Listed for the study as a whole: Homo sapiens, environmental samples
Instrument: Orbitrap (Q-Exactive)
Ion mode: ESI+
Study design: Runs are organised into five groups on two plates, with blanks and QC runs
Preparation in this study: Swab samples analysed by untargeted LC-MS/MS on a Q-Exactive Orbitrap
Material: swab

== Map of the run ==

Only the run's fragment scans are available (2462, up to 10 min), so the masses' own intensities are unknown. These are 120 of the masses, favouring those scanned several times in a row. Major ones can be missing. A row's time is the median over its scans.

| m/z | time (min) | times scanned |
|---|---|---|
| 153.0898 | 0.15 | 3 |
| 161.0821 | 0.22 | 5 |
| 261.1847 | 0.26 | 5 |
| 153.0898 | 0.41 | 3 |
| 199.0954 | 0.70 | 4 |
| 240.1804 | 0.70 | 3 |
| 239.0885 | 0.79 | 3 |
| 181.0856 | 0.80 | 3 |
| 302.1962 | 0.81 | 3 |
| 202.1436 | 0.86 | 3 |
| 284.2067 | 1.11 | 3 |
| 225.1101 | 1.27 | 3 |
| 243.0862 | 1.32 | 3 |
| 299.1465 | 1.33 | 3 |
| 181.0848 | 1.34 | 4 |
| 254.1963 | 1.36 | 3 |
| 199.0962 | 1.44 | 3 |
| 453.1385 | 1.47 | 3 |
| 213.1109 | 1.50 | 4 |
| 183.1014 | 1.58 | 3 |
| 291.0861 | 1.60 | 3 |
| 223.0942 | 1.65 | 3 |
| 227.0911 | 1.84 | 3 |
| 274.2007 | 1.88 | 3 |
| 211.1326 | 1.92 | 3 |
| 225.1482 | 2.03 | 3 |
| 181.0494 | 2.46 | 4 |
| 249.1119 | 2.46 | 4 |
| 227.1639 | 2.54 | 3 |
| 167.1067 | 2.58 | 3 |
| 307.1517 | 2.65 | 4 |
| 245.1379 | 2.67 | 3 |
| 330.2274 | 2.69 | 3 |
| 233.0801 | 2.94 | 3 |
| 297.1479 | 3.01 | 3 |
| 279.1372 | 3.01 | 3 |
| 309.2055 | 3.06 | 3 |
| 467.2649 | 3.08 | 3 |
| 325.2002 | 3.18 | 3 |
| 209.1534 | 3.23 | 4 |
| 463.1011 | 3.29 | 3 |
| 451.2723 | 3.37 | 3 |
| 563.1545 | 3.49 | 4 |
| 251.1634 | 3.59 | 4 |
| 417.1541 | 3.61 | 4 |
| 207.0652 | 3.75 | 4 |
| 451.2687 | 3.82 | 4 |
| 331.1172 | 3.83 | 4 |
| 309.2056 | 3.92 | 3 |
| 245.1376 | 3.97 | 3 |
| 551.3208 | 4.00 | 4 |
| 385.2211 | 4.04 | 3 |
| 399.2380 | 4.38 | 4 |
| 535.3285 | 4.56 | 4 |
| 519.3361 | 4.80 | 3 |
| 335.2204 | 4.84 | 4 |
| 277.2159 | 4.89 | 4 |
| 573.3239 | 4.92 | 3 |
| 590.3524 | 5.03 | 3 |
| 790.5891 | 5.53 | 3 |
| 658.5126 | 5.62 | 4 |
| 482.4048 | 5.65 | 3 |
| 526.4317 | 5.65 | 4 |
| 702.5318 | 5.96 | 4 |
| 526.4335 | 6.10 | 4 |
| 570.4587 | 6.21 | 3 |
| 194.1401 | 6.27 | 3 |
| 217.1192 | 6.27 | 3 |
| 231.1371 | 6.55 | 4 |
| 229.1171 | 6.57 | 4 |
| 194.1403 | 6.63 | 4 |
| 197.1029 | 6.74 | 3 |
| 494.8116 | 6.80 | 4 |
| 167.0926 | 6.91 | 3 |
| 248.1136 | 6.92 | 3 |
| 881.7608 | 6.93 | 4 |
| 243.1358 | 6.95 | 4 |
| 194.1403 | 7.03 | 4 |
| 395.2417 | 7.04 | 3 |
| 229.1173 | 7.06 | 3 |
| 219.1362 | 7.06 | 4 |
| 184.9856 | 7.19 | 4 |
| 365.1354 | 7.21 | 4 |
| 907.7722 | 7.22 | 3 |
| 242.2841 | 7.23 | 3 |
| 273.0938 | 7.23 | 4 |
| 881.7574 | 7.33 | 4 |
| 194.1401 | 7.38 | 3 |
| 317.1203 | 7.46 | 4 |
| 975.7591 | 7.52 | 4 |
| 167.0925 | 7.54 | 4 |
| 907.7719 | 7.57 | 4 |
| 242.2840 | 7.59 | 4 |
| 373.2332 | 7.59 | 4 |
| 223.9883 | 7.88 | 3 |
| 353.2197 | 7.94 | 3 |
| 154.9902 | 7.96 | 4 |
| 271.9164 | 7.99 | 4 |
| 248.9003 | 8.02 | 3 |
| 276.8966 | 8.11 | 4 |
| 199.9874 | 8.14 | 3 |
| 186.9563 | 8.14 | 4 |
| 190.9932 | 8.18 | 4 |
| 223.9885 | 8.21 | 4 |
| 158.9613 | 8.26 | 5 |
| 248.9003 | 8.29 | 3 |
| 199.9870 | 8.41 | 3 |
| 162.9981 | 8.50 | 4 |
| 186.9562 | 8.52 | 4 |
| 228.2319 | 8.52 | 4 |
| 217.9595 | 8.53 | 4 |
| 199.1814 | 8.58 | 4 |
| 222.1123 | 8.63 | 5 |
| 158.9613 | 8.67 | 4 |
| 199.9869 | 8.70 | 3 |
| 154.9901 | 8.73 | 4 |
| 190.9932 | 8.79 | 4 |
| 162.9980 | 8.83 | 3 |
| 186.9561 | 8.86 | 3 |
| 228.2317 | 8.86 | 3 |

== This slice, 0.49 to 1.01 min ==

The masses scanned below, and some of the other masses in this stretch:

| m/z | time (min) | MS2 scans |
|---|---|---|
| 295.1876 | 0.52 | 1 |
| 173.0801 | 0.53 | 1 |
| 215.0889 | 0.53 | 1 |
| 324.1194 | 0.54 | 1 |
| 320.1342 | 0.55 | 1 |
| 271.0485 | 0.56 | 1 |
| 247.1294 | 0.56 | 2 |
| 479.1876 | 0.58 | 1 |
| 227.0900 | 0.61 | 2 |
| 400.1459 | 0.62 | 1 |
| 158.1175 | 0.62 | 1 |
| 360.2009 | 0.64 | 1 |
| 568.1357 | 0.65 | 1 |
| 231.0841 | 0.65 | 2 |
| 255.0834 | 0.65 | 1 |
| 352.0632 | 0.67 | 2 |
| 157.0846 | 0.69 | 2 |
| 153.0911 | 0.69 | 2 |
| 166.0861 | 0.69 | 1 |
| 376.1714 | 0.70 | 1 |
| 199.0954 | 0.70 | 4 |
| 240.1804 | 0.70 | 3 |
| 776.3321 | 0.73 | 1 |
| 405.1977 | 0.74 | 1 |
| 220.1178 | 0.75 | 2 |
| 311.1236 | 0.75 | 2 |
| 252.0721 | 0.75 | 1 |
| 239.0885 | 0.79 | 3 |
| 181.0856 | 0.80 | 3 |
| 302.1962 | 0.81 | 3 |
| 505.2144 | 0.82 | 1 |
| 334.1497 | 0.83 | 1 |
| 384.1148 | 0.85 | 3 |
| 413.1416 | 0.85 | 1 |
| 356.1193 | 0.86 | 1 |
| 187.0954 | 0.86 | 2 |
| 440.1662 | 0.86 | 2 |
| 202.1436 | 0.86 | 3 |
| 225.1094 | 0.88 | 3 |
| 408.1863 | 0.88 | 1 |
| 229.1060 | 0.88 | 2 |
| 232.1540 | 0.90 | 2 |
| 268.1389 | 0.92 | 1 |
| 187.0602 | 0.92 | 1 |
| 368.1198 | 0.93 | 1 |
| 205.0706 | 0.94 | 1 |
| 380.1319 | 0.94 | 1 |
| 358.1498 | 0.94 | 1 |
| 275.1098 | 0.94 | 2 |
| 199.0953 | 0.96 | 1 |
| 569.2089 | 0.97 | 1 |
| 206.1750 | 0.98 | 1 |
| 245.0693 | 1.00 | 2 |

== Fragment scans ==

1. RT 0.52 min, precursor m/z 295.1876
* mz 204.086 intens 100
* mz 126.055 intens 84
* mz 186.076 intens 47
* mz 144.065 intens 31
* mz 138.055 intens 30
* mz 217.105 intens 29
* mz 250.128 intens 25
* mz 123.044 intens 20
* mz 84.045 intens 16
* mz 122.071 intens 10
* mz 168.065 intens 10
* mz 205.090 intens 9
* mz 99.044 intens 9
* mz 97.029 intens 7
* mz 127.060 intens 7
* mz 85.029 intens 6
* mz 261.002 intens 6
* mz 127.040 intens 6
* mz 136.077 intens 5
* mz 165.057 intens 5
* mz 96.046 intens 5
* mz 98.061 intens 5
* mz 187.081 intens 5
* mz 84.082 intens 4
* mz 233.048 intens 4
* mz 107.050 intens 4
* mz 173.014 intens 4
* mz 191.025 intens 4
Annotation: Ion C12H27N2O6+, likely [M+NH4]+ of C12H23NO6; structure open. (p = 0.89). Likely class: Organooxygen compounds.
Fragment ions: 84.045 C4H6NO+ | 85.029 C4H5O2+ | 97.029 C5H5O2+ | 99.044 C5H7O2+ | 123.044 C7H7O2+ | 126.055 C6H8NO2+ | 127.040 C6H7O3+ | 138.055 C7H8NO2+ | 144.065 C6H10NO3+ | 250.128 C10H20NO6+
Ranked candidates for C12H23NO6 [M+NH4]+: CCC(C)OC1OC(CO)C(O)C(O)C1NC(C)=O (0.09) | CCCCOC1OC(CO)C(O)C(O)C1NC(C)=O (0.09) | tert-Butyl 2-acetamido-2-deoxy-b-glucopyranoside, CC(=O)NC1C(OC(C)(C)C)OC(CO)C(O)C1O (0.09) | not listed (0.73)

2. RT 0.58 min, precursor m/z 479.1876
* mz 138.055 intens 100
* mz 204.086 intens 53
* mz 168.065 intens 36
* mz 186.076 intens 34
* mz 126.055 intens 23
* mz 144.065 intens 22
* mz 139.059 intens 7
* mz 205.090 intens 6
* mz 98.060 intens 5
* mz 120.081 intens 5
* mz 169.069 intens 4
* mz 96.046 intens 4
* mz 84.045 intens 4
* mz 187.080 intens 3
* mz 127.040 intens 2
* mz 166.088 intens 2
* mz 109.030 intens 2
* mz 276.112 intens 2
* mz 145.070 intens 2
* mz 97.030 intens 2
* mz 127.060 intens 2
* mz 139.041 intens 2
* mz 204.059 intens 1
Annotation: Likely (NAG)(NAM)-None, CC(=O)NC1C(OC2C(CO)OC(O)C(NC(C)=O)C2OC(C)C(=O)O)OC(CO)C(O)C1O or a close isomer (C19H32N2O13, [M+H-H2O]+). (p = 0.82).
Fragment ions: 84.045 C4H6NO+ | 98.060 C5H8NO+ | 120.081 C8H10N+ | 126.055 C6H8NO2+ | 138.055 C7H8NO2+ | 144.065 C6H10NO3+ | 168.065 C8H10NO3+ | 186.076 C8H12NO4+ | 204.086 C8H14NO5+
Ranked candidates: (NAG)(NAM)-None, CC(=O)NC1C(OC2C(CO)OC(O)C(NC(C)=O)C2OC(C)C(=O)O)OC(CO)C(O)C1O as [M+H-H2O]+ (0.48) | (NAG)(anNAM)-None, CC(=O)NC1C(OC2C3COC(O3)C(NC(C)=O)C2OC(C)C(=O)O)OC(CO)C(O)C1O as [M+H]+ (0.07) | beta-MurNAc-(1->4)-GlcpNAc, CC(=O)NC1C(O)OC(CO)C(OC2OC(CO)C(O)C(OC(C)C(=O)O)C2NC(C)=O)C1O as [M+H-H2O]+ (0.07) | CC(=O)NC1C(OC(=O)C(C)OC2C(O)C(CO)OC(O)C2NC(C)=O)OC(CO)C(O)C1O as [M+H-H2O]+ (0.03) | not listed (0.35)

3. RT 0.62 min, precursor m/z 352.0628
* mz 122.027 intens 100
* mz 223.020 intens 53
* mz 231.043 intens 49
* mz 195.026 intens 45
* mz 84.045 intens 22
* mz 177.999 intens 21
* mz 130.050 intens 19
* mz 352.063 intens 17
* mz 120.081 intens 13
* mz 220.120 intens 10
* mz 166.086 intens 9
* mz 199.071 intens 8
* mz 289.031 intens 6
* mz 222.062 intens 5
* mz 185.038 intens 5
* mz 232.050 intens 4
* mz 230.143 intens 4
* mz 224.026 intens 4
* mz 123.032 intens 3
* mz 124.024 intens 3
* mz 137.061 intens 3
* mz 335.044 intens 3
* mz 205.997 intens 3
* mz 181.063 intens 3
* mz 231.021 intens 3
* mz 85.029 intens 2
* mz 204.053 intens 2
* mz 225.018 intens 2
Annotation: Composition C11H18N3O6S2+; not identified further. (p = 0.99). Likely class: Carboxylic acids and derivatives.
Fragment ions: 84.045 C4H6NO+ | 120.081 C8H10N+ | 122.027 C3H8NO2S+ | 130.050 C5H8NO3+ | 166.086 C9H12NO2+ | 177.999 C5H8NO2S2+ | 185.038 C7H9N2O2S+ | 195.026 C5H11N2O2S2+ | 199.071 C8H11N2O4+ | 222.062 C8H16NO2S2+ | 223.020 C6H11N2O3S2+ | 231.043 C8H11N2O4S+ | 289.031 C10H13N2O4S2+ | 352.063 C11H18N3O6S2+ (precursor)
Ranked candidates: NC(CCC(=O)NC(CSSCC(N)C(=O)O)C(=O)O)C(=O)O as [M+H-H2O]+ (0.18) | NC(CCC(=O)NC1CSSCC(C(=O)O)NC1=O)C(=O)O as [M+H]+ (0.08) | not listed (0.74)

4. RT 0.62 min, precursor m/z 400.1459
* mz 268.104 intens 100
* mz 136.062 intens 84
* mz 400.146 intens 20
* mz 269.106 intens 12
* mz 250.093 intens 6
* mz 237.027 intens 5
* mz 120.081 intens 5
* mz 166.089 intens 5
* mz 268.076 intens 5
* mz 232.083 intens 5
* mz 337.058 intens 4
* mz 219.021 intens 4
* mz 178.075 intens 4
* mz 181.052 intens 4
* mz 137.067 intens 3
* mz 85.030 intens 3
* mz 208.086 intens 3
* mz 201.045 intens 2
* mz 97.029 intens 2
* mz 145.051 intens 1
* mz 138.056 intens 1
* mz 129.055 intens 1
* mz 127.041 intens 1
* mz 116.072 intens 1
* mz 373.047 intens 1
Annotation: Ion C15H22N5O8+, likely [M+H]+ of C15H21N5O8; structure open. (p = 0.96).
Fragment ions: 120.081 C8H10N+ | 136.062 C5H6N5+ | 232.083 C10H10N5O2+ | 268.104 C10H14N5O4+ | 400.146 C15H22N5O8+ (precursor)
Ranked candidates for C15H21N5O8 [M+H]+: OCC1OC(Nc2ncnc3c2ncn3C2OC(CO)C(O)C2O)C(O)C1O (0.17) | Nc1ncnc2c1ncn2C1OC(COC2OC(CO)C(O)C2O)C(O)C1O (0.04) | not listed (0.79)

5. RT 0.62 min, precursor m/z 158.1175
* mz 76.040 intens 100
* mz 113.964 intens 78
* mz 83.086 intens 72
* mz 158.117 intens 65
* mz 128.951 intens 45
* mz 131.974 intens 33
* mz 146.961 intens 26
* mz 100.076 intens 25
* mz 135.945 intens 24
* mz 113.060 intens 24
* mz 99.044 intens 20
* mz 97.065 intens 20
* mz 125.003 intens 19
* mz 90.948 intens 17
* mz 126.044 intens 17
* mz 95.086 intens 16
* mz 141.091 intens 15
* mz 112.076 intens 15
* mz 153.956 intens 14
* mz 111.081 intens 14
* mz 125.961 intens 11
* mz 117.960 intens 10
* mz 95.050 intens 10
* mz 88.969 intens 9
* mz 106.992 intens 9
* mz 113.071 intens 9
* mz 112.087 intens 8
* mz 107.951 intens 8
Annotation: Ion C8H16NO2+, likely [M+H]+ of C8H15NO2; structure open. (p = 0.96).
Fragment ions: 76.040 C2H6NO2+ | 83.086 C6H11+ | 95.050 C6H7O+ | 95.086 C7H11+ | 97.065 C6H9O+ | 99.044 C5H7O2+ | 100.076 C5H10NO+ | 111.081 C7H11O+ | 112.076 C6H10NO+ | 113.060 C6H9O2+ | 141.091 C8H13O2+ | 158.117 C8H16NO2+ (precursor)

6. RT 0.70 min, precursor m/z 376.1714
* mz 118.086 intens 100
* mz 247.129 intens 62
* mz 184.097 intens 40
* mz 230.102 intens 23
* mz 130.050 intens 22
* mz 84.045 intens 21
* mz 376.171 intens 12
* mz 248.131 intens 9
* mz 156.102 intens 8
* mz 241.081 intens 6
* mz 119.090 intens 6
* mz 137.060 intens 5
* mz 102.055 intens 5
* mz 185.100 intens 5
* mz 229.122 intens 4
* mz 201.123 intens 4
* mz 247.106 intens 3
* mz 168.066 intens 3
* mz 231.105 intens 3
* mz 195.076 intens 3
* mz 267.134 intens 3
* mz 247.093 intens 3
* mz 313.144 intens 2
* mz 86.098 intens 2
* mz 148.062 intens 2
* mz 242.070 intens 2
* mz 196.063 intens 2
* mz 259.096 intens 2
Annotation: Ion C15H26N3O8+, likely [M+H]+ of C15H25N3O8; structure open. (p = 0.94). Likely class: Carboxylic acids and derivatives.
Fragment ions: 84.045 C4H6NO+ | 102.055 C4H8NO2+ | 118.086 C5H12NO2+ | 130.050 C5H8NO3+ | 137.060 C8H9O2+ | 156.102 C8H14NO2+ | 184.097 C9H14NO3+ | 230.102 C10H16NO5+ | 247.129 C10H19N2O5+ | 376.171 C15H26N3O8+ (precursor)
Ranked candidates for C15H25N3O8 [M+H]+: CC(C)C(NC(=O)CCC(NC(=O)CCC(N)C(=O)O)C(=O)O)C(=O)O (in silico) (0.13) | not listed (0.87)

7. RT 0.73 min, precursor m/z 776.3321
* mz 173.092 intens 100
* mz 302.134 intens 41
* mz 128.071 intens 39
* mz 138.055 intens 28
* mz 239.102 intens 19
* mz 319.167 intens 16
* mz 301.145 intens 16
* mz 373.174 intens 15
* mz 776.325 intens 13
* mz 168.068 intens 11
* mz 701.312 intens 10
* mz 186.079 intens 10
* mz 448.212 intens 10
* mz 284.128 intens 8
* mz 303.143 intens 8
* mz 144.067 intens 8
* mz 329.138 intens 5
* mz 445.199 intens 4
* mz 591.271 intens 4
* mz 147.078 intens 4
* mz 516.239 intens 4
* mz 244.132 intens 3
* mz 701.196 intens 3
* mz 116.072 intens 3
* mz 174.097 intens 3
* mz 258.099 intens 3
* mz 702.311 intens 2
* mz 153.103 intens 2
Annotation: Low-mass fragments fit 173.092 C7H13N2O3+, 138.055 C7H8NO2+, 128.071 C6H10NO2+. No formula scored well. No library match.

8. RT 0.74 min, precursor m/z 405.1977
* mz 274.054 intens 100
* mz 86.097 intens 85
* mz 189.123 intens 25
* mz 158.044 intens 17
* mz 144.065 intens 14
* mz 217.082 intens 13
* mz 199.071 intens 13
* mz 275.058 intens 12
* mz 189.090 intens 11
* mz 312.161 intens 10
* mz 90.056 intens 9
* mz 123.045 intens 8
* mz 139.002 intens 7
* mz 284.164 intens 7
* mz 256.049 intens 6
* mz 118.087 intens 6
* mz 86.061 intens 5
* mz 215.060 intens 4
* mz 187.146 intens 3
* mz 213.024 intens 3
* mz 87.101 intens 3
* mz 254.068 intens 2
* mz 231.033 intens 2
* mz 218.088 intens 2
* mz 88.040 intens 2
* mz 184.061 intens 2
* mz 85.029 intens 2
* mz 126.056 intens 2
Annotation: Ion C16H29N4O8+, likely [M+H]+ of C16H28N4O8; structure open. (p = 0.93). Likely class: Polypeptides.
Fragment ions: 86.061 C4H8NO+ | 86.097 C5H12N+ | 118.087 C5H12NO2+ | 144.065 C6H10NO3+ | 158.044 C4H6N4O3+• | 189.090 C10H11N3O+• | 189.123 C8H17N2O3+ | 199.071 C8H11N2O4+ | 217.082 C8H13N2O5+ | 274.054 C8H10N4O7+•
Ranked candidates for C16H28N4O8 [M+H]+: CC(C)CC(NC(=O)C(NC(=O)C(N)CC(=O)O)C(C)O)C(=O)NCC(=O)O (in silico) (0.14) | CCC(C)C(NC(=O)C(NC(=O)C(N)CC(=O)O)C(C)O)C(=O)NCC(=O)O (in silico) (0.04) | not listed (0.82)

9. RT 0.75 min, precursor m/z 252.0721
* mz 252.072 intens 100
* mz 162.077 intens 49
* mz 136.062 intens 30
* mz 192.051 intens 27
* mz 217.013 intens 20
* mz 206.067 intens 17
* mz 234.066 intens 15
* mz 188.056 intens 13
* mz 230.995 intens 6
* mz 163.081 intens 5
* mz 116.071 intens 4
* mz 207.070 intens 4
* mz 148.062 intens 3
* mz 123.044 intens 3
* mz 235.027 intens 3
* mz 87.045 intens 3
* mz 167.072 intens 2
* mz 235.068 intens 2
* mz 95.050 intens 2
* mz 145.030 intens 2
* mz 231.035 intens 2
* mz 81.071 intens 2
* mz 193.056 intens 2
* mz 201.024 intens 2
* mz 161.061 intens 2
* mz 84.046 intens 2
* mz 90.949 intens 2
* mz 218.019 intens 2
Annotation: Precursor loses CH2O2 to 206.067, C2H4O2 to 192.051, CH2O2 + H2O to 188.056. Low-mass fragments fit 162.077 C7H8N5+, 148.062 C6H6N5+, 136.062 C5H6N5+, 116.071 C5H10NO2+. Candidate ion formulas, none certain: C9H10N5O4+, score 0.35. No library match.

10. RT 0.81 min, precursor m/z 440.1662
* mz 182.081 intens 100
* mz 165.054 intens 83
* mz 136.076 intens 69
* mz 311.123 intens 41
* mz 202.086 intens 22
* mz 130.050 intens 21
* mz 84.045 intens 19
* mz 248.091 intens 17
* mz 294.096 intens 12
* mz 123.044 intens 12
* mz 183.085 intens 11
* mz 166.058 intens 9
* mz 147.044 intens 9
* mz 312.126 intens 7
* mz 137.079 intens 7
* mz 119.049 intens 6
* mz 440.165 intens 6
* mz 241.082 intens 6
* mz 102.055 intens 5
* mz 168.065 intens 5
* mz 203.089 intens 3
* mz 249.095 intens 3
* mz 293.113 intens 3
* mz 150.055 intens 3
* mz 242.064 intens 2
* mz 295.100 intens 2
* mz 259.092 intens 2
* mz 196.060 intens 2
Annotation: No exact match. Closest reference: Glutamyltyrosine, NC(CCC(O)=NC(Cc1ccc(O)cc1)C(=O)O)C(=O)O ([M+H]+ 311.1238), shifted by +129.0426 (+C5H7NO3). Likely C19H25N3O9, observed as [M+H]+. Likely change: a glutamyl residue added. The link is tentative.
Fragment ions: 84.045 C4H6NO+ | 119.049 C8H7O+ | 123.044 C7H7O2+ | 130.050 C5H8NO3+ | 136.076 C8H10NO+ | 147.044 C9H7O2+ | 165.054 C9H9O3+ | 182.081 C9H12NO3+ | 202.086 C12H12NO2+ | 248.091 C13H14NO4+ | 293.113 C14H17N2O5+ | 311.123 C14H19N2O6+ | 440.165 C19H26N3O9+ (precursor)

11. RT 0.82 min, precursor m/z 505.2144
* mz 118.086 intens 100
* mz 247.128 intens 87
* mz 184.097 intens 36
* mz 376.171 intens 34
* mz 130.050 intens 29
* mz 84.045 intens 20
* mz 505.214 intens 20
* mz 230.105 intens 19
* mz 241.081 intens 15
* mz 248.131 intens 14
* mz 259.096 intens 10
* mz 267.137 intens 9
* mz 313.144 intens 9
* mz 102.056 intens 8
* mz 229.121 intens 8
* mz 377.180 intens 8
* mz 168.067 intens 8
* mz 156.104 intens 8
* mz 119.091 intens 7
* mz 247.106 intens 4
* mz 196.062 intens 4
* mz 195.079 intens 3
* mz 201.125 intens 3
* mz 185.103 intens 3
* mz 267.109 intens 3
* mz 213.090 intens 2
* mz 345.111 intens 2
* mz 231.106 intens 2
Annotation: Ion C20H33N4O11+, likely [M+H]+ of C20H32N4O11; structure open. (p = 0.97).
Fragment ions: 84.045 C4H6NO+ | 118.086 C5H12NO2+ | 130.050 C5H8NO3+ | 184.097 C9H14NO3+ | 230.105 C13H14N2O2+• | 241.081 C10H13N2O5+ | 247.128 C10H19N2O5+ | 259.096 C15H15O4+ | 376.171 C15H26N3O8+ | 505.214 C20H33N4O11+ (precursor)
Ranked candidates for C20H32N4O11 [M+H]+: CCCC(NC(=O)CCC(NC(=O)CCC(NC(=O)CCC(N)C(=O)O)C(=O)O)C(=O)O)C(=O)O (0.14) | CC(C)C(NC(=O)CCC(NC(=O)CCC(NC(=O)CCC(N)C(=O)O)C(=O)O)C(=O)O)C(=O)O (in silico) (0.05) | not listed (0.81)

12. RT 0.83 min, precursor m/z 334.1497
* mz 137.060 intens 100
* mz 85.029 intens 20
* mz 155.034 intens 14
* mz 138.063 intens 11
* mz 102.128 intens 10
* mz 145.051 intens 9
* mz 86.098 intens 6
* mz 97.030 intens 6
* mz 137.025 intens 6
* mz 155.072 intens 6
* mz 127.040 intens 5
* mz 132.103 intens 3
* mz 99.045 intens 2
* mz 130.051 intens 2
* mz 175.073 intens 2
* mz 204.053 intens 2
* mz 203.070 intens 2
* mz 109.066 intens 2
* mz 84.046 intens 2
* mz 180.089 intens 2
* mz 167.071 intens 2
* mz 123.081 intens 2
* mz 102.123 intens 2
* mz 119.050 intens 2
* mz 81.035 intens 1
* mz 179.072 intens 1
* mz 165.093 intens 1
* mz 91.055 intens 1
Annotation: Ion C14H24NO8+, likely [M+NH4]+ of C14H20O8; structure open. A better scan would help confirm this. (p = 0.84).
Fragment ions: 85.029 C4H5O2+ | 127.040 C6H7O3+ | 137.060 C8H9O2+ | 155.034 C7H7O4+
Ranked candidates for C14H20O8 [M+NH4]+: vanilloloside, COc1cc(CO)ccc1OC1OC(CO)C(O)C(O)C1O (0.14) | not listed (0.86)

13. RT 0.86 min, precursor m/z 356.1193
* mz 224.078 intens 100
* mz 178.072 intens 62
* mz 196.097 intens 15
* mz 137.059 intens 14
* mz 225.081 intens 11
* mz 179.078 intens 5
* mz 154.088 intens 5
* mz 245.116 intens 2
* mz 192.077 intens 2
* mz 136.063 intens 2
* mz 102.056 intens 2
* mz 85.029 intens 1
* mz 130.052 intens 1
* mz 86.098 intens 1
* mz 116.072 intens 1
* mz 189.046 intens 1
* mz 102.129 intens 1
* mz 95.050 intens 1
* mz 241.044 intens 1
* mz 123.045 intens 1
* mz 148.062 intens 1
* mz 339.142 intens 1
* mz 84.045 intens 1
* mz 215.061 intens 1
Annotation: Ion C13H18N5O7+, likely [M+H]+ of C13H17N5O7; structure open. (p = 0.95).
Fragment ions: 137.059 C8H9O2+ | 178.072 C7H8N5O+ | 196.097 C10H14NO3+ | 224.078 C8H10N5O3+
Ranked candidates for C13H17N5O7 [M+H]+: CC(Nc1nc(O)c2ncn(C3OC(CO)C(O)C3O)c2n1)C(=O)O (0.41) | CC(C(=O)O)C12N=CN(C3OC(CO)C(O)C3O)C1=NC(=N)NC2=O (0.04) | not listed (0.55)

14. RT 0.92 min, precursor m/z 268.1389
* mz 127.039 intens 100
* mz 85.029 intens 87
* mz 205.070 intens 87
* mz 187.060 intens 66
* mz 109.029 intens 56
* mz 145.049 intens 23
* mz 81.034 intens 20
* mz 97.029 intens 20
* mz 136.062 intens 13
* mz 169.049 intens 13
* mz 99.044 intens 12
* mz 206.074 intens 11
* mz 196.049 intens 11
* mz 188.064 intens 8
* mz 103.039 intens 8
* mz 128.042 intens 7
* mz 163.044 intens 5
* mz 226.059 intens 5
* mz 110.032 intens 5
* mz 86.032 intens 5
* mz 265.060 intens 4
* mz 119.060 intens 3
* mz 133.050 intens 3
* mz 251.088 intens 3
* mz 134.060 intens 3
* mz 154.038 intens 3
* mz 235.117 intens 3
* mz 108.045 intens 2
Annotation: Ion C10H22NO7+, likely [M+NH4]+ of C10H18O7; structure open. (p = 0.96). Likely class: Organooxygen compounds.
Fragment ions: 81.034 C5H5O+ | 85.029 C4H5O2+ | 97.029 C5H5O2+ | 99.044 C5H7O2+ | 103.039 C4H7O3+ | 109.029 C6H5O2+ | 127.039 C6H7O3+ | 145.049 C6H9O4+ | 169.049 C8H9O4+ | 187.060 C8H11O5+ | 205.070 C8H13O6+
Ranked candidates for C10H18O7 [M+NH4]+: CCOC1OC(COC(C)=O)C(O)C(O)C1O (in silico) (0.12) | not listed (0.88)

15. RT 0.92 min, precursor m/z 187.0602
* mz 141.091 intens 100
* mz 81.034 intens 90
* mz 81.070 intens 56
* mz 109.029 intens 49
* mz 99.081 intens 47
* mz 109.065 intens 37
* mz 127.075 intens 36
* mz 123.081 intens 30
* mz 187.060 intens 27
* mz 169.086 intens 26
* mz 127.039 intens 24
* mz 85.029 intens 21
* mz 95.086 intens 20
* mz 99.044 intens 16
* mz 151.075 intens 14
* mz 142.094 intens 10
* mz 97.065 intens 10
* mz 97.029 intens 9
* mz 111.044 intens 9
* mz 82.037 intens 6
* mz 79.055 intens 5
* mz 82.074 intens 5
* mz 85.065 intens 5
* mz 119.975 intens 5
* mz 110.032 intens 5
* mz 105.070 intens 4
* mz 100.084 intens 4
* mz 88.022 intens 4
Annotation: Tentative composition C8H11O5+. (p = 0.82).
Fragment ions: 79.055 C6H7+ | 81.034 C5H5O+ | 81.070 C6H9+ | 85.029 C4H5O2+ | 85.065 C5H9O+ | 97.029 C5H5O2+ | 97.065 C6H9O+ | 99.044 C5H7O2+ | 99.081 C6H11O+ | 109.029 C6H5O2+ | 109.065 C7H9O+ | 111.044 C6H7O2+ | 127.039 C6H7O3+ | 187.060 C8H11O5+ (precursor)

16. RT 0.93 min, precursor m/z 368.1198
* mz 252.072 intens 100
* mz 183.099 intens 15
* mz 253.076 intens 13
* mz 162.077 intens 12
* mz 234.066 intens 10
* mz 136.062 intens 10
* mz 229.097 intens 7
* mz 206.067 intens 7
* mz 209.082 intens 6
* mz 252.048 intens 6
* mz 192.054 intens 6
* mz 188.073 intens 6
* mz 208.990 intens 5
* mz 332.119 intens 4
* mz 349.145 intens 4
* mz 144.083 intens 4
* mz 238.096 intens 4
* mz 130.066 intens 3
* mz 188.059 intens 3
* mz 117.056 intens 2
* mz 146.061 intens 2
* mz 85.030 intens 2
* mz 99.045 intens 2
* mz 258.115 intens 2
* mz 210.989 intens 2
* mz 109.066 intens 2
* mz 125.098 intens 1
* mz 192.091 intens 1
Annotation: Ion C14H18N5O7+, likely [M+H]+ of C14H17N5O7; structure open. (p = 0.95). Likely class: Purine nucleosides.
Fragment ions: 136.062 C5H6N5+ | 162.077 C7H8N5+ | 206.067 C8H8N5O2+ | 229.097 C13H13N2O2+ | 252.072 C9H10N5O4+
Ranked candidates for C14H17N5O7 [M+H]+: O=C(O)CC(Nc1ncnc2c1ncn2C1CC(O)C(CO)O1)C(=O)O (in silico) (0.21) | not listed (0.79)

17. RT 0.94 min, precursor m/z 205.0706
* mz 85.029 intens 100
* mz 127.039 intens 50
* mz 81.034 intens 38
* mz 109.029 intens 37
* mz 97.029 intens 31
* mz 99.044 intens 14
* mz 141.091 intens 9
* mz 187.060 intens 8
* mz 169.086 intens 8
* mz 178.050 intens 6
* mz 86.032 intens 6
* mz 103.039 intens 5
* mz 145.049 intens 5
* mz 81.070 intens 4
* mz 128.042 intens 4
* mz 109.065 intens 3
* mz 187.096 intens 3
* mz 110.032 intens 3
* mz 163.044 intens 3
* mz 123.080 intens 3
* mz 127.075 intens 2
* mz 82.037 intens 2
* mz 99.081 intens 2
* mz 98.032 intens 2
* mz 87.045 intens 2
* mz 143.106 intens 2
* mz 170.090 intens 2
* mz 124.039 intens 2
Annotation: Composition C8H13O6+; not identified further. (p = 1.00).
Fragment ions: 81.034 C5H5O+ | 81.070 C6H9+ | 85.029 C4H5O2+ | 97.029 C5H5O2+ | 99.044 C5H7O2+ | 103.039 C4H7O3+ | 109.029 C6H5O2+ | 127.039 C6H7O3+ | 145.049 C6H9O4+ | 187.060 C8H11O5+

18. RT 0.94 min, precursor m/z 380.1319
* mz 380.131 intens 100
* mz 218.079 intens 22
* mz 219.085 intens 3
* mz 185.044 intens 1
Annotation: Tentative composition C16H23NNaO8+. (p = 0.81).
Fragment ions: 218.079 C10H13NNaO3+ | 219.085 C7H16NaO6+ | 380.131 C16H23NNaO8+ (precursor)

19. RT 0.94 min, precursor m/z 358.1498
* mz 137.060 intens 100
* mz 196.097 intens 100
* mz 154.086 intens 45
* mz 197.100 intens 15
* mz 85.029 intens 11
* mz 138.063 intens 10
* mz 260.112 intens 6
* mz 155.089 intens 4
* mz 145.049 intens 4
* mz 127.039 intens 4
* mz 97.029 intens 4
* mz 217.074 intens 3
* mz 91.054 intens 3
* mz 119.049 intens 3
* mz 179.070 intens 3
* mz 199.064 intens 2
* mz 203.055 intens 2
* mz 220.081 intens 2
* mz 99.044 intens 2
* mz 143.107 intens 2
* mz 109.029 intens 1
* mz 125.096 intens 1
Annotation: Ion C16H24NO8+, likely [M+H]+ of C16H23NO8; structure open. (p = 0.98). Likely class: Organooxygen compounds.
Fragment ions: 85.029 C4H5O2+ | 137.060 C8H9O2+ | 145.049 C6H9O4+ | 154.086 C8H12NO2+ | 196.097 C10H14NO3+ | 260.112 C11H18NO6+
Ranked candidates for C16H23NO8 [M+H]+: CC(=O)NCCc1ccc(O)c(OC2OC(CO)C(O)C(O)C2O)c1 (in silico) (0.12) | CC(=O)NCCc1ccc(OC2OC(CO)C(O)C(O)C2O)c(O)c1 (in silico) (0.07) | not listed (0.81)

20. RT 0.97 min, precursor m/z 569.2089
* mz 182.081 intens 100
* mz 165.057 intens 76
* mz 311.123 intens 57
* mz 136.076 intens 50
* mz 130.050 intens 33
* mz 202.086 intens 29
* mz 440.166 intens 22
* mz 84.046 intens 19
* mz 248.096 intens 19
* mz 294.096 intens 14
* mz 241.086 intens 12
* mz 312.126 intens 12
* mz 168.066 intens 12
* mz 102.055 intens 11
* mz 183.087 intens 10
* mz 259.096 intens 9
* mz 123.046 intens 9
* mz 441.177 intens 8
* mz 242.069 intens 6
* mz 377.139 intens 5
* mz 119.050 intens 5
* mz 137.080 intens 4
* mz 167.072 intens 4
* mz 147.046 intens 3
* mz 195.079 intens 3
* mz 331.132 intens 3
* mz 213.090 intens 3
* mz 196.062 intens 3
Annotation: Ion C24H33N4O12+, likely [M+H]+ of C24H32N4O12; structure open. (p = 0.97). Likely class: Carboxylic acids and derivatives.
Fragment ions: 102.055 C4H8NO2+ | 119.050 C8H7O+ | 130.050 C5H8NO3+ | 136.076 C8H10NO+ | 165.057 C12H7N+• | 168.066 C8H10NO3+ | 182.081 C9H12NO3+ | 202.086 C12H12NO2+ | 241.086 C15H13O3+ | 248.096 C16H12N2O+• | 311.123 C14H19N2O6+ | 440.166 C19H26N3O9+
Ranked candidates for C24H32N4O12 [M+H]+: NC(CCC(=O)NC(CCC(=O)NC(CCC(=O)NC(Cc1ccc(O)cc1)C(=O)O)C(=O)O)C(=O)O)C(=O)O (in silico) (0.20) | not listed (0.80)

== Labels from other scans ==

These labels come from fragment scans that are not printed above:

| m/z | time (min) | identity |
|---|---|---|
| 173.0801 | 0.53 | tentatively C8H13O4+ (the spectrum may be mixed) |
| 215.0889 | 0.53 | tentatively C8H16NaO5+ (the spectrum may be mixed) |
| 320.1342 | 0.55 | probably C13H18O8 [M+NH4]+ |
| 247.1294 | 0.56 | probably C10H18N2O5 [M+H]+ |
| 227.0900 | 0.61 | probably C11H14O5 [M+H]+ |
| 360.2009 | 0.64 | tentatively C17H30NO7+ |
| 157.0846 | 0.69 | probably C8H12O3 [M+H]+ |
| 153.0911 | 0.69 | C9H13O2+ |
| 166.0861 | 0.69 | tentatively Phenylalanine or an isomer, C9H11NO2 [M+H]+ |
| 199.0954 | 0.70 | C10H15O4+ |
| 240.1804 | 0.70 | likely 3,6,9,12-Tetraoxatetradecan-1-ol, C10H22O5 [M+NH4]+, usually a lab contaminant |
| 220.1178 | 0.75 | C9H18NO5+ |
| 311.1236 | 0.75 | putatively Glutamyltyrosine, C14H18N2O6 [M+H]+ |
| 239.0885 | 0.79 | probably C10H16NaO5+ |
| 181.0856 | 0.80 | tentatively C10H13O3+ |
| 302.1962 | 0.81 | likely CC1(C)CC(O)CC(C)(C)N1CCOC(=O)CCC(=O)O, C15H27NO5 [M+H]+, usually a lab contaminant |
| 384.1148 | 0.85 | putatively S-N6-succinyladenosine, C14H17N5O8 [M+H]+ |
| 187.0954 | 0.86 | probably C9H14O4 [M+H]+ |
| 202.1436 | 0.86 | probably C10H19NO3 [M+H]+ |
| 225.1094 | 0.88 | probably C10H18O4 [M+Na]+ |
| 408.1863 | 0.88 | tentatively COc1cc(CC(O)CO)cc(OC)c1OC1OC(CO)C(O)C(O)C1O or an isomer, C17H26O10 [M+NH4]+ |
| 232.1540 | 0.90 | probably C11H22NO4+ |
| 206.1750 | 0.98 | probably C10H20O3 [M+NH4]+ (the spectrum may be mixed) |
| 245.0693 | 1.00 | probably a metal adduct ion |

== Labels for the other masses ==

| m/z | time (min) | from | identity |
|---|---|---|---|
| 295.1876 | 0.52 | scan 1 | probably C12H23NO6 [M+NH4]+ |
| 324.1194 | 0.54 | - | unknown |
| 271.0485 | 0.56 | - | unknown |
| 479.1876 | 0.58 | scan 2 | likely (NAG)(NAM)-None or an isomer, C19H32N2O13 [M+H-H2O]+ |
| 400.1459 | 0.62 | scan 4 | probably C15H21N5O8 [M+H]+ |
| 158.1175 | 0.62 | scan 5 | probably C8H15NO2 [M+H]+ |
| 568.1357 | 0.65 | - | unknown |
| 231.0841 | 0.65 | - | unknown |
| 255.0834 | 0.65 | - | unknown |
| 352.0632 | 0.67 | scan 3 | C11H18N3O6S2+ |
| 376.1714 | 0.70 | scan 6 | probably C15H25N3O8 [M+H]+ |
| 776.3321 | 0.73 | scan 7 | unknown |
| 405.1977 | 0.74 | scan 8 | probably C16H28N4O8 [M+H]+ |
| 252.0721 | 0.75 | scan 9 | unknown |
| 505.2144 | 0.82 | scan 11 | probably C20H32N4O11 [M+H]+ |
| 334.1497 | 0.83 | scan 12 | probably C14H20O8 [M+NH4]+ |
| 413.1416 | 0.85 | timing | probably [M+Na]+ of the molecule that gives 408.1863 (tentatively COc1cc(CC(O)CO)cc(OC)c1OC1OC(CO)C(O)C(O)C1O or an isomer) |
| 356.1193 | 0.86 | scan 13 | probably C13H17N5O7 [M+H]+ |
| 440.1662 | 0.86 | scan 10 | probably C19H25N3O9 [M+H]+ |
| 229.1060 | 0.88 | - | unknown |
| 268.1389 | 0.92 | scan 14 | probably C10H18O7 [M+NH4]+ |
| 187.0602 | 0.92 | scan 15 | tentatively C8H11O5+ |
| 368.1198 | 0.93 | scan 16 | probably C14H17N5O7 [M+H]+ |
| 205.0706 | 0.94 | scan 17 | C8H13O6+ |
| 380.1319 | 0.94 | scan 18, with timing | probably [M+Na]+ of the molecule that gives 358.1498 (C16H23NO8) |
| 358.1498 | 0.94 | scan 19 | probably C16H23NO8 [M+H]+ |
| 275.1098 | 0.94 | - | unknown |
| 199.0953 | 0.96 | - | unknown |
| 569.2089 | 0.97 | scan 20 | probably C24H32N4O12 [M+H]+ |

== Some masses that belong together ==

- At 0.88 min, 2 masses probably come from one molecule, tentatively COc1cc(CC(O)CO)cc(OC)c1OC1OC(CO)C(O)C(O)C1O or an isomer (C17H26O10): 408.1863 [M+NH4]+ and 413.1416 [M+Na]+.
- At 0.94 min, 2 masses probably come from one molecule, C16H23NO8: 358.1498 [M+H]+ and 380.1319 [M+Na]+.